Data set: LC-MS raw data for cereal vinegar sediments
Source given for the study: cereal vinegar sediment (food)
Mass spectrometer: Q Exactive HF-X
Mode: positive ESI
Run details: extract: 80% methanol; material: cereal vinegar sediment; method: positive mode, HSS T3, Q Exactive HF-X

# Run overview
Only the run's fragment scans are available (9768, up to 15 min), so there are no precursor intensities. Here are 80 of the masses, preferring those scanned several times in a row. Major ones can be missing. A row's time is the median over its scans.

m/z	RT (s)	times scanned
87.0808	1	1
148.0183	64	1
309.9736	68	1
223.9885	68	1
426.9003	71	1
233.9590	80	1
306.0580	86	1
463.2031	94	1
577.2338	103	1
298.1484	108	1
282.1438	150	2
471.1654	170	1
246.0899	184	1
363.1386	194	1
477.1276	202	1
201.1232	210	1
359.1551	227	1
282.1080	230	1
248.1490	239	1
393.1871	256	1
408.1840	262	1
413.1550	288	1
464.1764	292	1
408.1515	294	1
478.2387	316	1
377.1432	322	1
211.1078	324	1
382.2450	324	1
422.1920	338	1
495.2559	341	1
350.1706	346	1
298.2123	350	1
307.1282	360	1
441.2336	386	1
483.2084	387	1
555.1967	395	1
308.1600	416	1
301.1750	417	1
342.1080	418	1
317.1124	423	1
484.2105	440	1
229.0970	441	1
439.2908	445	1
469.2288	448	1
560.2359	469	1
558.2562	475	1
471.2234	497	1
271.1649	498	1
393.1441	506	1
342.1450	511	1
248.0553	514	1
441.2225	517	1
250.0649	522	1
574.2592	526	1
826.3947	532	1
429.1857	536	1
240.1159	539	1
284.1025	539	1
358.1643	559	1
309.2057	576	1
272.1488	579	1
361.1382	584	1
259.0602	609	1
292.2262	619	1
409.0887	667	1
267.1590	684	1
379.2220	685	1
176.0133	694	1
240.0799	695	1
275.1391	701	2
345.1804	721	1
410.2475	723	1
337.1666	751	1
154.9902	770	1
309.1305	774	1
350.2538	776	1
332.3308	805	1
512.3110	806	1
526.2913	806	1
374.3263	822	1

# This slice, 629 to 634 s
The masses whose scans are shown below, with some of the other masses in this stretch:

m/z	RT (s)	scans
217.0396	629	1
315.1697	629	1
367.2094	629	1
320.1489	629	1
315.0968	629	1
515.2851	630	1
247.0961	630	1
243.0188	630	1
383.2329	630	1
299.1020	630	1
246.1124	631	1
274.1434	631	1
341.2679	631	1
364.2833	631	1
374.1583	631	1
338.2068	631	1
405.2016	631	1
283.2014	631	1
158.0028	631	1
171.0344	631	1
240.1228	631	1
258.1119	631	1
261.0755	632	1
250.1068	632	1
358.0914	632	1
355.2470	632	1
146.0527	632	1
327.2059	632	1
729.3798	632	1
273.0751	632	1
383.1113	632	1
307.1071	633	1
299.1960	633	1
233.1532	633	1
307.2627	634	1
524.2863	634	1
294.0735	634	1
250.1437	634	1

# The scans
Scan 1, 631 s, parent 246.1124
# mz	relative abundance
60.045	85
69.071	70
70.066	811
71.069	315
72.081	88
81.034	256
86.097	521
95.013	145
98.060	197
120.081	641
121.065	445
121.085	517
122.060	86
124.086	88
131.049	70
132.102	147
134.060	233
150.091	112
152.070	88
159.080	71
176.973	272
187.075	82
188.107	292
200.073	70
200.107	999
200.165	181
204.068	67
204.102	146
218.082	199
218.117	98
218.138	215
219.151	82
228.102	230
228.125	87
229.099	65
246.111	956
Precursor loses H2O to 228.102, C2H4 to 218.082, C2H2O to 204.102, CH2O2 to 200.107. Tentative formulas, best first: C14H16NO3+, score 0.96. If right, neutral C14H15NO3, [M+H]+. If C14H16NO3+: peaks explained: 218.082 C12H12NO3+, 200.107 C13H14NO+, 188.107 C12H14NO+, 159.080 C11H11O+, 152.070 C8H10NO2+, 150.091 C9H12NO+, 134.060 C8H8NO+, 131.049 C9H7O+, 122.060 C7H8NO+, 121.065 C8H9O+, 120.081 C8H10N+, 98.060 C5H8NO+, 95.013 C5H3O2+, 81.034 C5H5O+, 72.081 C4H10N+, 70.066 C4H8N+, 69.071 C5H9+, 60.045 C2H6NO+.

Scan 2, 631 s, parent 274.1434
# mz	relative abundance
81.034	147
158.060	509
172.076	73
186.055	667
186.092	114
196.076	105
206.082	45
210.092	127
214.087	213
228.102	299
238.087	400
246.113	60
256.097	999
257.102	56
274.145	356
Best ion formula, uncertain: C16H20NO3+. Estimated probability 0.87.
Peak formulas, by exact mass: m/z 81.034 C5H5O+ | m/z 158.060 C10H8NO+ | m/z 172.076 C11H10NO+ | m/z 186.055 C11H8NO2+ (C5H12O lost) | m/z 186.092 C12H12NO+ (C4H8O2 lost) | m/z 196.076 C13H10NO+ | m/z 206.082 C11H12NO3+ (C5H8 lost) | m/z 210.092 C14H12NO+ | m/z 214.087 C13H12NO2+ (C3H8O lost) | m/z 228.102 C14H14NO2+ (C2H6O lost) | m/z 246.113 C14H16NO3+ (C2H4 lost) | m/z 274.145 C16H20NO3+ precursor

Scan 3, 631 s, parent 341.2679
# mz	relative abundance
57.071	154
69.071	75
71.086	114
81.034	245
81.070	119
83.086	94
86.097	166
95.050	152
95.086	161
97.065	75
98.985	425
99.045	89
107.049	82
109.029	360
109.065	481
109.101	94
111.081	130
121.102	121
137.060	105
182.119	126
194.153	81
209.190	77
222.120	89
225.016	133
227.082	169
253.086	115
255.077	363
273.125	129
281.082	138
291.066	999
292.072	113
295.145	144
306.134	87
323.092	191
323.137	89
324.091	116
By mass alone: 121.102 C9H13+, 111.081 C7H11O+, 109.101 C8H13+, 109.065 C7H9O+, 109.029 C6H5O2+, 107.049 C7H7O+, 99.045 C5H7O2+, 97.065 C6H9O+, 95.086 C7H11+, 95.050 C6H7O+, 86.097 C5H12N+, 83.086 C6H11+, 81.070 C6H9+, 81.034 C5H5O+, 57.071 C4H9+.

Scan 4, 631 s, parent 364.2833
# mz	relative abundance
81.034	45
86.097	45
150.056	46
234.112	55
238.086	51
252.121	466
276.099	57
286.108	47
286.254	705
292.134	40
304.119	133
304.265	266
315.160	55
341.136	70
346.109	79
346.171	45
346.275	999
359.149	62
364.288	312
C22H38NO3+; most likely C22H37NO3 as [M+H]+. No structure assigned. Estimated probability 0.91.
Peak formulas, by exact mass: m/z 81.034 C5H5O+ | m/z 86.097 C5H12N+ | m/z 150.056 C8H8NO2+ | m/z 286.254 C20H32N+ (C2H6O3 lost) | m/z 304.265 C20H34NO+ (C2H4O2 lost) | m/z 346.275 C22H36NO2+ (H2O lost) | m/z 364.288 C22H38NO3+ precursor

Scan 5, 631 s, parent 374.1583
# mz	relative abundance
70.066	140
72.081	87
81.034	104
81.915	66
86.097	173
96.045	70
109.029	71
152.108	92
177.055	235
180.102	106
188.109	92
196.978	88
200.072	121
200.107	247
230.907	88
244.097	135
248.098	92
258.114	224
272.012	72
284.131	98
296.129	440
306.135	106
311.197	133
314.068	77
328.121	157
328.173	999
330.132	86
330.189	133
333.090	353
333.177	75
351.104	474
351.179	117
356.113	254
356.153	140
By mass alone: 152.108 C9H14NO+, 109.029 C6H5O2+, 96.045 C5H6NO+, 86.097 C5H12N+, 81.034 C5H5O+, 72.081 C4H10N+, 70.066 C4H8N+.

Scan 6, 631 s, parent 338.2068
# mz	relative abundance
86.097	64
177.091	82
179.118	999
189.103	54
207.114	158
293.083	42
By mass alone: 86.097 C5H12N+. Tentative formulas, best first: C17H28N3O4+, score 0.37.

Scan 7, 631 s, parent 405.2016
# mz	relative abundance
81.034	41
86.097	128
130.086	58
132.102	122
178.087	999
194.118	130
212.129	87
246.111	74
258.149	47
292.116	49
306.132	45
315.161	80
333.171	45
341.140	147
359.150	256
Tentative formulas, best first: C21H29N2O6+, score 0.62. If right, neutral C21H28N2O6, [M+H]+. If C21H29N2O6+: fragments: 359.150 C20H23O6+, 341.140 C20H21O5+, 333.171 C19H25O5+, 315.161 C19H23O4+, 258.149 C16H20NO2+, 212.129 C11H18NO3+, 194.118 C11H16NO2+, 178.087 C10H12NO2+, 132.102 C6H14NO2+, 130.086 C6H12NO2+, 86.097 C5H12N+, 81.034 C5H5O+.

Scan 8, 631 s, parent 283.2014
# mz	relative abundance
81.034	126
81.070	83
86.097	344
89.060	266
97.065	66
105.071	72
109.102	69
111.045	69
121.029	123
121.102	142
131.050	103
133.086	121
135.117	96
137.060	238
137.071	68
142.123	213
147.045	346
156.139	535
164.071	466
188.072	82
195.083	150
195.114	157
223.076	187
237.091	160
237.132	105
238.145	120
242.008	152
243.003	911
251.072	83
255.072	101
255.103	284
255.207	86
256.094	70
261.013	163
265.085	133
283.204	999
C15H27N2O3+; most likely C15H26N2O3 as [M+H]+. No structure assigned. This scan alone may not settle the call. Estimated probability 0.81.
Ranked candidates for C15H26N2O3 [M+H]+: CCC(C)C1NC(=O)C(C(C)C)N(C2CCOC2)C1=O: 16% | CC(C)CC1NC(=O)C(C(C)C)N(C2CCOC2)C1=O: 4% | CC(C)C1C(=O)NC(C(C)(C)C)C(=O)N1C1CCOC1: 3% | not listed: 77%
Peak formulas, by exact mass: m/z 81.034 C5H5O+ | m/z 81.070 C6H9+ | m/z 86.097 C5H12N+ | m/z 97.065 C6H9O+ | m/z 105.071 C8H9+ | m/z 109.102 C8H13+ | m/z 111.045 C6H7O2+ | m/z 121.029 C7H5O2+ | m/z 121.102 C9H13+ | m/z 131.050 C9H7O+ | m/z 135.117 C10H15+ | m/z 137.060 C8H9O2+ | m/z 137.071 C7H9N2O+ | m/z 142.123 C8H16NO+ | m/z 147.045 C9H7O2+ | m/z 156.139 C9H18NO+ | m/z 195.114 C10H15N2O2+ (C5H12O lost) | m/z 238.145 C13H20NO3+ (C2H7N lost) | m/z 255.207 C14H27N2O2+ (CO lost) | m/z 283.204 C15H27N2O3+ precursor

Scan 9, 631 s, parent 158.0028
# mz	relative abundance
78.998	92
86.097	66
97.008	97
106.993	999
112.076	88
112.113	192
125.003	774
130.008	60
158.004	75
Unassigned.

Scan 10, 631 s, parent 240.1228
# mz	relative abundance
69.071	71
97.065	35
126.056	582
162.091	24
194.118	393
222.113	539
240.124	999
C12H18NO4+; most likely C12H17NO4 as [M+H]+. No structure assigned. Estimated probability 0.91.
Peak formulas, by exact mass: m/z 69.071 C5H9+ | m/z 97.065 C6H9O+ | m/z 126.056 C6H8NO2+ | m/z 162.091 C10H12NO+ (C2H6O3 lost) | m/z 194.118 C11H16NO2+ (CH2O2 lost) | m/z 222.113 C12H16NO3+ (H2O lost) | m/z 240.124 C12H18NO4+ precursor

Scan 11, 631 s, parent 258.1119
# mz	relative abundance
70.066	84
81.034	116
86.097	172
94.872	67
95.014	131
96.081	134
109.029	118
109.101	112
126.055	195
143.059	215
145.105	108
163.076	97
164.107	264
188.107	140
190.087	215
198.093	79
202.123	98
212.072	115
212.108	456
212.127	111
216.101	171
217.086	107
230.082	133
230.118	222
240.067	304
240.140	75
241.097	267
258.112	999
Ion formula C15H16NO3+; adduct and structure open. Estimated probability 0.99.
Peak formulas, by exact mass: m/z 70.066 C4H8N+ | m/z 81.034 C5H5O+ | m/z 95.014 C5H3O2+ | m/z 96.081 C6H10N+ | m/z 109.029 C6H5O2+ | m/z 126.055 C6H8NO2+ | m/z 163.076 C10H11O2+ (C5H5NO lost) | m/z 188.107 C12H14NO+ (C3H2O2 lost) | m/z 190.087 C11H12NO2+ (C4H4O lost) | m/z 198.093 C13H12NO+ (C2H4O2 lost) | m/z 202.123 C13H16NO+ (C2O2 lost) | m/z 212.072 C13H10NO2+ (C2H6O lost) | m/z 212.108 C14H14NO+ (CH2O2 lost) | m/z 217.086 C13H13O3+ (C2H3N lost) | m/z 230.082 C13H12NO3+ (C2H4 lost) | m/z 230.118 C14H16NO2+ (CO lost) | m/z 258.112 C15H16NO3+ precursor

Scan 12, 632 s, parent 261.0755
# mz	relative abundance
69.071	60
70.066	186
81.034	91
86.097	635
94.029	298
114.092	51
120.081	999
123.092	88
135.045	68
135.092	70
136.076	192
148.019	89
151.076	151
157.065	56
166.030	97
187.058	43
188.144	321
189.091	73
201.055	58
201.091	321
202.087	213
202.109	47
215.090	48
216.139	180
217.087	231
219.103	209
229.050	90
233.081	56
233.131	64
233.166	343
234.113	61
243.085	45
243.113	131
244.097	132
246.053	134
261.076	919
Precursor loses CO2 to 217.087. By mass alone: 123.092 C7H11N2+, 114.092 C6H12NO+, 94.029 C5H4NO+, 86.097 C5H12N+, 81.034 C5H5O+, 69.071 C5H9+.

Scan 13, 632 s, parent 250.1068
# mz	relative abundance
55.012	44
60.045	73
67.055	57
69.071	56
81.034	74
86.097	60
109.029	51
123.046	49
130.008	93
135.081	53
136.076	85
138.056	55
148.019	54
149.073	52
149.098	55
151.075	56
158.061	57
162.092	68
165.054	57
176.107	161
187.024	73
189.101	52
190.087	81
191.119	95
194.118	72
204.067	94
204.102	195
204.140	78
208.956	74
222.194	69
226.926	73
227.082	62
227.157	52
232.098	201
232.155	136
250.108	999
Best ion formula, uncertain: C13H16NO4+. Estimated probability 0.79.
Peak formulas, by exact mass: m/z 60.045 C2H6NO+ | m/z 67.055 C5H7+ | m/z 69.071 C5H9+ | m/z 81.034 C5H5O+ | m/z 86.097 C5H12N+ | m/z 109.029 C6H5O2+ | m/z 135.081 C9H11O+ | m/z 136.076 C8H10NO+ | m/z 138.056 C7H8NO2+ | m/z 151.075 C9H11O2+ (C4H5NO2 lost) | m/z 158.061 C10H8NO+ (C3H8O3 lost) | m/z 162.092 C10H12NO+ (C3H4O3 lost) | m/z 176.107 C11H14NO+ (C2H2O3 lost) | m/z 190.087 C11H12NO2+ (C2H4O2 lost) | m/z 194.118 C11H16NO2+ (C2O2 lost) | m/z 204.067 C11H10NO3+ (C2H6O lost) | m/z 204.102 C12H14NO2+ (CH2O2 lost) | m/z 232.098 C13H14NO3+ (H2O lost) | m/z 250.108 C13H16NO4+ precursor

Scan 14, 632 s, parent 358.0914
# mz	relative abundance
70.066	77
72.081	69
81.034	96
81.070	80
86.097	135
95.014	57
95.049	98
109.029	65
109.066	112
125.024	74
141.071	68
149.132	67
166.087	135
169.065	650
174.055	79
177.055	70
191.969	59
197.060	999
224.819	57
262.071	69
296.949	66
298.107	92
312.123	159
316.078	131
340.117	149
Tentative formulas, best first: C18H16NO7+, score 0.63. If right, neutral C18H15NO7, [M+H]+. If C18H16NO7+: assigned ions: 197.060 C13H9O2+, 177.055 C10H9O3+, 174.055 C10H8NO2+, 169.065 C12H9O+, 141.071 C11H9+, 125.024 C6H5O3+, 109.066 C7H9O+, 109.029 C6H5O2+, 95.049 C6H7O+, 95.014 C5H3O2+, 81.070 C6H9+, 81.034 C5H5O+, 70.066 C4H8N+.

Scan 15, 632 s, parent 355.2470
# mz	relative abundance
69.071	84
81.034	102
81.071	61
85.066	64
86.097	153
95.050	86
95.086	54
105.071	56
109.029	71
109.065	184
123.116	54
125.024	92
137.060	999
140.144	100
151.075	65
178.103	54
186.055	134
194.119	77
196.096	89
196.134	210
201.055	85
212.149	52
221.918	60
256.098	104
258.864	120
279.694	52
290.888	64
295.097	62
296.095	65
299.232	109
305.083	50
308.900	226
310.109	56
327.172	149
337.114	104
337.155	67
By mass alone: 140.144 C9H18N+, 125.024 C6H5O3+, 109.065 C7H9O+, 109.029 C6H5O2+, 95.086 C7H11+, 95.050 C6H7O+, 86.097 C5H12N+, 85.066 C5H9O+, 81.071 C6H9+.

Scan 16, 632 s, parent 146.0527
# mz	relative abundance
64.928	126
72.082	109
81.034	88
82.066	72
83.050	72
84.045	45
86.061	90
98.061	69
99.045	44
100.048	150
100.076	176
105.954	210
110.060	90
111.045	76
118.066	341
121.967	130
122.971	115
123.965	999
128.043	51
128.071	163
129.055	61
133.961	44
Precursor loses CH2O2 to 100.048. By mass alone: 100.076 C5H10NO+, 98.061 C5H8NO+, 86.061 C4H8NO+, 83.050 C5H7O+, 82.066 C5H8N+.

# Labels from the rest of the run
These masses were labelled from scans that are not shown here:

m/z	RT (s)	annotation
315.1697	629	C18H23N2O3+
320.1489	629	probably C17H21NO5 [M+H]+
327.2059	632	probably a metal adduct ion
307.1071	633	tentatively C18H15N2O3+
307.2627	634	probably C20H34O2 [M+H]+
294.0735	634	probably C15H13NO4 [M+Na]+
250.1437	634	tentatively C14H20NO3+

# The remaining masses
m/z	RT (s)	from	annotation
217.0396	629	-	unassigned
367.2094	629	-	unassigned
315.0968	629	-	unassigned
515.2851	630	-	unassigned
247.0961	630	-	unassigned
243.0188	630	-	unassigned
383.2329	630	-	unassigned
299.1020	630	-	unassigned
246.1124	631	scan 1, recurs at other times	unassigned (perhaps background, or a peak's tail)
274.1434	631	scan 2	tentatively C16H20NO3+
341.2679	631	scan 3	unassigned
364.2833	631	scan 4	probably C22H37NO3 [M+H]+
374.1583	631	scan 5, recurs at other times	unassigned (perhaps background, or a peak's tail)
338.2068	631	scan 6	unassigned
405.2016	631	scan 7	unassigned
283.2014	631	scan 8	probably C15H26N2O3 [M+H]+
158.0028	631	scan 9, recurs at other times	unassigned (perhaps background, or a peak's tail)
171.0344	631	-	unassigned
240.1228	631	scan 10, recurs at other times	probably C12H17NO4 [M+H]+ (perhaps background, or a peak's tail)
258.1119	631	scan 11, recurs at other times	C15H16NO3+ (perhaps background, or a peak's tail)
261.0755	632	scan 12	unassigned
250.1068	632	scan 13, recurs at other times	tentatively C13H16NO4+ (perhaps background, or a peak's tail)
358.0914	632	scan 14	unassigned
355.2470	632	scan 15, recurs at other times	unassigned (perhaps background, or a peak's tail)
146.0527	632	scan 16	unassigned
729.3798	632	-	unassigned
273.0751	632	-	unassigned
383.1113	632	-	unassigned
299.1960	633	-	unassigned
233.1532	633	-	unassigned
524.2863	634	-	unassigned